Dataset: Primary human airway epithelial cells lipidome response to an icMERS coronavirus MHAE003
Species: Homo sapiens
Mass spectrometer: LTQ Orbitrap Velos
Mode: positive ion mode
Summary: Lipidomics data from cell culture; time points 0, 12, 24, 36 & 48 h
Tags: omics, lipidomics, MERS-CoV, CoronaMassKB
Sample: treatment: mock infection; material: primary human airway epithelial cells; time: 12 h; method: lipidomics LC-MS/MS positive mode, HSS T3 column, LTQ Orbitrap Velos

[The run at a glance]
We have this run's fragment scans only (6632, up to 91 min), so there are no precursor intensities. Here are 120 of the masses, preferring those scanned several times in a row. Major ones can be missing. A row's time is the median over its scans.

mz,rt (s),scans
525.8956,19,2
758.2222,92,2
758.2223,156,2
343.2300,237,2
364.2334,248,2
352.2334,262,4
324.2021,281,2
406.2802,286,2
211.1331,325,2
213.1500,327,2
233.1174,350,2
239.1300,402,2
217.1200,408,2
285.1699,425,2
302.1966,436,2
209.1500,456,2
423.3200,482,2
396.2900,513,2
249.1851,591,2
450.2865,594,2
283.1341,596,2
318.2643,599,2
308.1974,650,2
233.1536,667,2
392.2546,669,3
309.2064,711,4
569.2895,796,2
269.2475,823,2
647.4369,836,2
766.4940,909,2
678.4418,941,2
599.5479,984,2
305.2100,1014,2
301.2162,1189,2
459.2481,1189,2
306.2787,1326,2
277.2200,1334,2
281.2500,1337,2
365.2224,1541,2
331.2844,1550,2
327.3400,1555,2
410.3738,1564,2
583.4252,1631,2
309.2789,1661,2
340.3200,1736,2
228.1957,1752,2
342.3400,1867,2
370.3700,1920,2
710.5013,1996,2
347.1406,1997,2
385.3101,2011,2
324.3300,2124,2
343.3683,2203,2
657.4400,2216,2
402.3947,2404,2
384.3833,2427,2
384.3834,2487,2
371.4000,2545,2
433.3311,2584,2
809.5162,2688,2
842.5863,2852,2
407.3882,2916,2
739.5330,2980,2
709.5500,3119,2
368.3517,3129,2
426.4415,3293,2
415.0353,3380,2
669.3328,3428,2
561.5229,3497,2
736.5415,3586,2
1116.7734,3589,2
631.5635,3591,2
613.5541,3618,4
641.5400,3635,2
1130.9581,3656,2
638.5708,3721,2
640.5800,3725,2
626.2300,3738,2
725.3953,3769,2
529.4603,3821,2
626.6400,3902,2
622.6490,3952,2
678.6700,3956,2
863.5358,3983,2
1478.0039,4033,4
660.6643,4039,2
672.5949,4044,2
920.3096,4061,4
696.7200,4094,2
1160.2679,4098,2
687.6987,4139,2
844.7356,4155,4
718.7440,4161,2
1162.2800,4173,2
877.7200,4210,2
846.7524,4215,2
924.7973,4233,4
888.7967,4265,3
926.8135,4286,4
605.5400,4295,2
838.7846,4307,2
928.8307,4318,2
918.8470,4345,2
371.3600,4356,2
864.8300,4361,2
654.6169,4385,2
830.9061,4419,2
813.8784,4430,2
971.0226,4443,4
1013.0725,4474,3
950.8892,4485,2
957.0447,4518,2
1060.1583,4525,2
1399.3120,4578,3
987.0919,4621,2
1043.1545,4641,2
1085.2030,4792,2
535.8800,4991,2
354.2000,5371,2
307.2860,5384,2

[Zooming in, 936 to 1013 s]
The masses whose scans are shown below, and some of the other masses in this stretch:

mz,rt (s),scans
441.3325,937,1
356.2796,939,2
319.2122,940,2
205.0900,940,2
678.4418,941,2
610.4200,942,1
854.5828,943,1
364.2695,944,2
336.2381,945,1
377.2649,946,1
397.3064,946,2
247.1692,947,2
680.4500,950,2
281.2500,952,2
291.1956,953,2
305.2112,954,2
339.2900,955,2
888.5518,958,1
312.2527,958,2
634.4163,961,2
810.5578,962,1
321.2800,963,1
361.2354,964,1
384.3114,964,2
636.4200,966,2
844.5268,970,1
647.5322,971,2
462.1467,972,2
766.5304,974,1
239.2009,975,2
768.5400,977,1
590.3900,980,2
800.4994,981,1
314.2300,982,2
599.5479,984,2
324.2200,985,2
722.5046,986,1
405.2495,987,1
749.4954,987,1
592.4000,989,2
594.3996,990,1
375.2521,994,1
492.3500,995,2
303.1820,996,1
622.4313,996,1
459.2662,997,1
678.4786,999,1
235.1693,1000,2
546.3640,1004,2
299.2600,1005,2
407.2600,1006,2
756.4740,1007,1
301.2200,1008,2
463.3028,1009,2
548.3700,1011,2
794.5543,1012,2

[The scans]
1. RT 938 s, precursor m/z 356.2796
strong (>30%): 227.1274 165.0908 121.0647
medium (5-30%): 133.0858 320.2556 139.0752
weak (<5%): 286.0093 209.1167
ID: Tentatively CC(C)(C)CC(C)(C)c1ccc(OCCOCCOCCO)cc1 (C20H34O4, [M+NH4]+). Estimated probability 0.65. Class: Benzene and substituted derivatives.
Assigned peaks:
- 121.0647: C8H9O+
- 139.0752: C8H11O2+
- 165.0908: C10H13O2+
- 227.1274: C12H19O4+
Ranked candidates for C20H34O4 [M+NH4]+:
- CC(C)(C)CC(C)(C)c1ccc(OCCOCCOCCO)cc1: 0.65
- CCCCCC(C)(C)c1ccc(OCCOCCOCCO)cc1: 0.06
- something else: 0.29

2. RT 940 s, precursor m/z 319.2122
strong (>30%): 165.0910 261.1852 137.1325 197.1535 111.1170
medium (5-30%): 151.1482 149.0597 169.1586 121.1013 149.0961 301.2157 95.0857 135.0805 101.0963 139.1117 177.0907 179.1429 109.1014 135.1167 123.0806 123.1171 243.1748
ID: Tentative composition C16H31O6+. This spectrum alone may not be enough to confirm it. Estimated probability 0.65.
Assigned peaks:
- 95.0857: C7H11+
- 101.0963: C6H13O+
- 109.1014: C8H13+
- 111.1170: C8H15+
- 121.1013: C9H13+
- 123.0806: C8H11O+
- 123.1171: C9H15+
- 135.0805: C9H11O+
- 135.1167: C10H15+
- 137.1325: C10H17+
- 139.1117: C9H15O+
- 149.0597: C9H9O2+
- 149.0961: C10H13O+
- 151.1482: C11H19+
- 165.0910: C10H13O2+
- 169.1586: C11H21O+
- 197.1535: C12H21O2+

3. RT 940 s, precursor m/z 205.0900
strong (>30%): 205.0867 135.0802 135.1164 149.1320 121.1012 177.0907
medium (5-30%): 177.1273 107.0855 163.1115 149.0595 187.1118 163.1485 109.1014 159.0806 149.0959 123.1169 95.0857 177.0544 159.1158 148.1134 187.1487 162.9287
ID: Fragments with one fitting formula: 123.1169 C9H15+, 109.1014 C8H13+, 95.0857 C7H11+.

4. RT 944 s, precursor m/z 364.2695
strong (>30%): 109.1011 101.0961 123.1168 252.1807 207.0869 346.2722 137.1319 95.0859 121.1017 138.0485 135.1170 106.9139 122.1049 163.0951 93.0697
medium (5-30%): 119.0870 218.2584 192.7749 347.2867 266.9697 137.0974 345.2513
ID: Tentative formulas, best first: C18H38NO6+, score 0.33. Fragments with one fitting formula: 137.1319 C10H17+, 135.1170 C10H15+, 123.1168 C9H15+, 121.1017 C9H13+, 109.1011 C8H13+, 95.0859 C7H11+, 93.0697 C7H9+.

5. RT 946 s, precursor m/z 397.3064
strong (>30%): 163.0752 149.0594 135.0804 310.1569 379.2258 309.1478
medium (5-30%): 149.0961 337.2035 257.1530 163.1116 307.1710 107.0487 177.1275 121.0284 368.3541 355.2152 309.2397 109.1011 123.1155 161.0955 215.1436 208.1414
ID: Tentative formulas, best first: C25H42NaO2+, score 0.09. Fragments with one fitting formula: 109.1011 C8H13+.

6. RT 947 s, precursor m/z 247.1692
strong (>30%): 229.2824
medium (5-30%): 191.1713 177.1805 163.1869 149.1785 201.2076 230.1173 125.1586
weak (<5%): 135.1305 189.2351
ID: Ion formula C16H23O2+; adduct and structure open. This scan alone may not settle the call. Some main peaks are unassigned, so the spectrum may be mixed.

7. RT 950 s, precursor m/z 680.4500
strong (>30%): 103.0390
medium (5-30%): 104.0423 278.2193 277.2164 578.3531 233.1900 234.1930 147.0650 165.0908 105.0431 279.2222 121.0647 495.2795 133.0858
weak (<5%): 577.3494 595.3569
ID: Tentative composition C34H64NO12+. The selected precursor is its M+2 isotope peak. Estimated probability 0.54.

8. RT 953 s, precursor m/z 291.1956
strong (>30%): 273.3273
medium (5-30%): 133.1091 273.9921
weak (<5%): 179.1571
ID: Ion formula C18H27O3+; adduct and structure open. This scan alone may not settle the call. Some main peaks are unassigned, so the spectrum may be mixed.

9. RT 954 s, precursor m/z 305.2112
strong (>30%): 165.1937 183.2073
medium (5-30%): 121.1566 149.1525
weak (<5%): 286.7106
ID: Ion formula C19H29O3+; adduct and structure open. This scan alone may not settle the call. Some main peaks are unassigned, so the spectrum may be mixed.

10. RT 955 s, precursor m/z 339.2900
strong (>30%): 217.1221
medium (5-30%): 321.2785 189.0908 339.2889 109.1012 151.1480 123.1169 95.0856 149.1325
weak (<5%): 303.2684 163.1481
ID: Ion formula C21H39O3+; adduct and structure open. Some main peaks are unassigned, so the spectrum may be mixed.

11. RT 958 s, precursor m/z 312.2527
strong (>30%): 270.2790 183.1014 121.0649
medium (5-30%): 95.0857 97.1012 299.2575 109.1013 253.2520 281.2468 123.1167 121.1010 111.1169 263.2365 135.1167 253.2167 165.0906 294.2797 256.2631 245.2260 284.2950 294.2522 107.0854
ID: Fragments with one fitting formula: 135.1167 C10H15+, 123.1167 C9H15+, 121.1010 C9H13+, 111.1169 C8H15+, 109.1013 C8H13+, 107.0854 C8H11+, 97.1012 C7H13+, 95.0857 C7H11+.

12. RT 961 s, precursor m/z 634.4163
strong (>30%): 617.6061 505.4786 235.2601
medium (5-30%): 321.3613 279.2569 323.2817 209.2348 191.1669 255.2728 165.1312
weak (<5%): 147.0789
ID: Ion formula C32H60NO11+; adduct and structure open. This scan alone may not settle the call. Some main peaks are unassigned, so the spectrum may be mixed.

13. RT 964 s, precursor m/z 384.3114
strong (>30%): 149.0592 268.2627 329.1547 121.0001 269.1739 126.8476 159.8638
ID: Tentative composition C22H42NO4+. This scan alone may not settle the call. Estimated probability 0.71.
Assigned peaks:
- 149.0592: C9H9O2+
- 268.2627: C17H34NO+
- 269.1739: C15H25O4+

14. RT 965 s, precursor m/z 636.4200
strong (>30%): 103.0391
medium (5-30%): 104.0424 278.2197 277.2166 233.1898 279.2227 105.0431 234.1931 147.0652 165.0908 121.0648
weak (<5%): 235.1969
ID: Tentative composition C32H60NO11+. The selected precursor is its M+2 isotope peak. Estimated probability 0.71.

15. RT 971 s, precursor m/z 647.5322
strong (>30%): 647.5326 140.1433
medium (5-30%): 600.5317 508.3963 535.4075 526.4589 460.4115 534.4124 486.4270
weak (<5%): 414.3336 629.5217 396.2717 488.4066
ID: Reads as inorganic or metal-containing ion. This scan alone may not settle the call. Estimated probability 0.78.

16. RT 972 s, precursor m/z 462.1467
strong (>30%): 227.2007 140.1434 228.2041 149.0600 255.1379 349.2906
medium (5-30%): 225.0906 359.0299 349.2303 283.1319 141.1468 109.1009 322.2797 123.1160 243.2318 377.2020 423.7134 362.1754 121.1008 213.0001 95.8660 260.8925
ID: Fragments with one fitting formula: 140.1434 C9H18N+, 121.1008 C9H13+, 109.1009 C8H13+.

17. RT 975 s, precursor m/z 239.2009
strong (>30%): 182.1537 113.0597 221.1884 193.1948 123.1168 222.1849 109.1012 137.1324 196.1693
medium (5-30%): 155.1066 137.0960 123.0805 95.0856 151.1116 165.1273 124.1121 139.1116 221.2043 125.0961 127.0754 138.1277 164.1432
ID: Ion C15H27O2+, likely [M+H]+ of C15H26O2; structure open. Estimated probability 0.81.
Assigned peaks:
- 95.0856: C7H11+
- 109.1012: C8H13+
- 113.0597: C6H9O2+
- 123.0805: C8H11O+
- 123.1168: C9H15+
- 125.0961: C8H13O+
- 127.0754: C7H11O2+
- 137.0960: C9H13O+
- 137.1324: C10H17+
- 139.1116: C9H15O+
- 151.1116: C10H15O+
- 155.1066: C9H15O2+
- 165.1273: C11H17O+
- 193.1948: C14H25+
- 221.1884: C15H25O+

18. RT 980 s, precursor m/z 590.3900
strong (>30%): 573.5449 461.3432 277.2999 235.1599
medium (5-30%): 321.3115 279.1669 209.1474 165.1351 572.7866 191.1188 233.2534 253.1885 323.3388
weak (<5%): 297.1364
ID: Ion formula C30H56NO10+; adduct and structure open. This scan alone may not settle the call. Some main peaks are unassigned, so the spectrum may be mixed.

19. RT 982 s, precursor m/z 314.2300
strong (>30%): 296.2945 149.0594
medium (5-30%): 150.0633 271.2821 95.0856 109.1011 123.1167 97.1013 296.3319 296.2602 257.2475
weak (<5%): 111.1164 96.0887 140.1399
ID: Fragments with one fitting formula: 109.1011 C8H13+, 97.1013 C7H13+, 95.0856 C7H11+.

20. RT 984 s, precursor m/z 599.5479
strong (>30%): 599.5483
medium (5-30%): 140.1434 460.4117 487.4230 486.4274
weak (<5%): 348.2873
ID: Ion C35H67N8+, likely [M+H]+ of C35H66N8; structure open. Estimated probability 0.88. Class: Organonitrogen compounds.
Assigned peaks:
- 140.1434: C9H18N+
- 348.2873: C18H34N7+
- 460.4117: C26H50N7+
- 486.4274: C28H52N7+
- 487.4230: C27H51N8+
- 599.5483: C35H67N8+ (precursor)
Ranked candidates for C35H66N8 [M+H]+:
- CC(C)(C)CC(C)(C)Nc1nc2nc(n1)N(C1CC(C)(C)NC(C)(C)C1)CCCCCCN2C1CC(C)(C)NC(C)(C)C1: 0.25
- Cc1nc(NC2CCCCC2)nc(N(CCCCCCN(C)C2CC(C)(C)NC(C)(C)C2)C2CC(C)(C)NC(C)(C)C2)n1: 0.06
- something else: 0.69

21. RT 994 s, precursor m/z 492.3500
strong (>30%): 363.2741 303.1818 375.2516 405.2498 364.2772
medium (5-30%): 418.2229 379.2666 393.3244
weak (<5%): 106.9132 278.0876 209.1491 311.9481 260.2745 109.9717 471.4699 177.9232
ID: Tentative formulas, best first: C25H50NO8+, score 0.11.

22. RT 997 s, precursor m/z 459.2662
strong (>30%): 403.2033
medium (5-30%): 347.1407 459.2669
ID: Tentative composition C27H40O4P+. Estimated probability 0.54.
Assigned peaks:
- 347.1407: C19H24O4P+
- 403.2033: C23H32O4P+
- 459.2669: C27H40O4P+ (precursor)

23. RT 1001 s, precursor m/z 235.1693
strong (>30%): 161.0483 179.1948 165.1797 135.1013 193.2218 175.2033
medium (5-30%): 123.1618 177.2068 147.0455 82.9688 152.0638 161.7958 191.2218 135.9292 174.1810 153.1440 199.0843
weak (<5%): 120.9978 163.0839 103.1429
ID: Ion formula C15H23O2+; adduct and structure open. This scan alone may not settle the call. Some main peaks are unassigned, so the spectrum may be mixed.

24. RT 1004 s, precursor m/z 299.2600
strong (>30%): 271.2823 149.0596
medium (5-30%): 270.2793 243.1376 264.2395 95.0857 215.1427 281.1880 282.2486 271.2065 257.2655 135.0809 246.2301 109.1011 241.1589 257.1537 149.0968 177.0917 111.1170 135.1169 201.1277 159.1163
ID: Fragments with one fitting formula: 111.1170 C8H15+, 109.1011 C8H13+, 95.0857 C7H11+.

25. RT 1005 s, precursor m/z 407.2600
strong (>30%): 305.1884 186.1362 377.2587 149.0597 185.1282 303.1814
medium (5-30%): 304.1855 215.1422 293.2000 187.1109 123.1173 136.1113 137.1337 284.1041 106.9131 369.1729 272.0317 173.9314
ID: Fragments with one fitting formula: 137.1337 C10H17+, 123.1173 C9H15+.

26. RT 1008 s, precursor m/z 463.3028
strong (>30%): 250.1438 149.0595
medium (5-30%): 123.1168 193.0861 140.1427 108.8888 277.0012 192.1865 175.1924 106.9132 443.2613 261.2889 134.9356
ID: Fragments with one fitting formula: 140.1427 C9H18N+, 123.1168 C9H15+.

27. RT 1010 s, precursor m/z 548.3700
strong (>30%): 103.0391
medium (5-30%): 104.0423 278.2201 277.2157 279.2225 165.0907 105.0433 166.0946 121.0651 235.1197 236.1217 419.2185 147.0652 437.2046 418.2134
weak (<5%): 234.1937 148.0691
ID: Tentative composition C28H55NO7P+. This scan alone may not settle the call. Estimated probability 0.69.
Assigned peaks:
- 103.0391: C4H7O3+
- 121.0651: C8H9O+
- 147.0652: C6H11O4+
- 165.0907: C10H13O2+
- 277.2157: C18H29O2+
- 419.2185: C20H36O7P+

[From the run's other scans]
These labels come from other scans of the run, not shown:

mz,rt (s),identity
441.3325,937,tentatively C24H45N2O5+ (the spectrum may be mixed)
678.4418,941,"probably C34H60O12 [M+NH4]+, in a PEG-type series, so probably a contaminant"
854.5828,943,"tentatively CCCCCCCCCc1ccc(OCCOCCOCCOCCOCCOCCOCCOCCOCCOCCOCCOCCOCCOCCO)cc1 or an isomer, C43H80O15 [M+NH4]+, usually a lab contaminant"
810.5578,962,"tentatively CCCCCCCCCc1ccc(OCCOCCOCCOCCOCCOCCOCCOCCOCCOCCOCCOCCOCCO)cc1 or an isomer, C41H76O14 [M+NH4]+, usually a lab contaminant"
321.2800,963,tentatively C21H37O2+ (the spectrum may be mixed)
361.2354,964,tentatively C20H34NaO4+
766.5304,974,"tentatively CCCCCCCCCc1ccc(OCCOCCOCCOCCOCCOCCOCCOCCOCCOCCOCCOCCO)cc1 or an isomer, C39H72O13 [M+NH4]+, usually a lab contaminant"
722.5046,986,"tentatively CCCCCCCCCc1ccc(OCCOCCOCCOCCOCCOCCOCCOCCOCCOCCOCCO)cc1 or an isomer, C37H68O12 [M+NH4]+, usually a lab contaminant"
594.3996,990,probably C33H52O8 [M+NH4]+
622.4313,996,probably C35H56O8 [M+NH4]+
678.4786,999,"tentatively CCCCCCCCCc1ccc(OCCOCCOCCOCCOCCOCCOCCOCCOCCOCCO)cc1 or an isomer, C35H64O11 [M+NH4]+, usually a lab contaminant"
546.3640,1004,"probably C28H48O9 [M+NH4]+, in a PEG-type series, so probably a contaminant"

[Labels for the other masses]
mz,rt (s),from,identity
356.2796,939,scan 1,"tentatively CC(C)(C)CC(C)(C)c1ccc(OCCOCCOCCO)cc1, C20H34O4 [M+NH4]+, usually a lab contaminant"
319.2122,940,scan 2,tentatively C16H31O6+
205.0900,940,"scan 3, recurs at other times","not assigned (perhaps background, or a peak's tail)"
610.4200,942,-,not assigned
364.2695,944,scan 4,not assigned
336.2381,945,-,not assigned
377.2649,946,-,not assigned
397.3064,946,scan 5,not assigned
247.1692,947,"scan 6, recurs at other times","probably C16H23O2+ (the spectrum may be mixed) (perhaps background, or a peak's tail)"
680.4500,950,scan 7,perhaps an isotope peak of C34H64NO12+
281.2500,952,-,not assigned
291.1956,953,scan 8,probably C18H27O3+ (the spectrum may be mixed)
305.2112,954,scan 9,probably C19H29O3+ (the spectrum may be mixed)
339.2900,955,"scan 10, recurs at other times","probably C21H39O3+ (the spectrum may be mixed) (perhaps background, or a peak's tail)"
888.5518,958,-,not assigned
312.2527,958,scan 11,not assigned
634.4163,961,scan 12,"probably C32H60NO11+ (the spectrum may be mixed), in a PEG-type series, so probably a contaminant"
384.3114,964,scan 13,tentatively C22H42NO4+
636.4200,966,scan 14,perhaps an isotope peak of C32H60NO11+
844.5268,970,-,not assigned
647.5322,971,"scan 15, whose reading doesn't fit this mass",not assigned
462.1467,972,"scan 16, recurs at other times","not assigned (perhaps background, or a peak's tail)"
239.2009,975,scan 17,probably C15H26O2 [M+H]+
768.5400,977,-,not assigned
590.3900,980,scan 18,"probably C30H56NO10+ (the spectrum may be mixed), in a PEG-type series, so probably a contaminant"
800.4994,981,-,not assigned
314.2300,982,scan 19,not assigned
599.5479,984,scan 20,probably C35H66N8 [M+H]+
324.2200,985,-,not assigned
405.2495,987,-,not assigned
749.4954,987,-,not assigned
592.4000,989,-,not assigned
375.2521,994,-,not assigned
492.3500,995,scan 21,not assigned
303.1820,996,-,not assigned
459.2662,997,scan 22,tentatively C27H40O4P+
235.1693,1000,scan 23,probably C15H23O2+ (the spectrum may be mixed)
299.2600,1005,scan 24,not assigned
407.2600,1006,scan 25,not assigned
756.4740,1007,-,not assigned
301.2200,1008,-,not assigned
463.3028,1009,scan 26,not assigned
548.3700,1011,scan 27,tentatively C28H55NO7P+
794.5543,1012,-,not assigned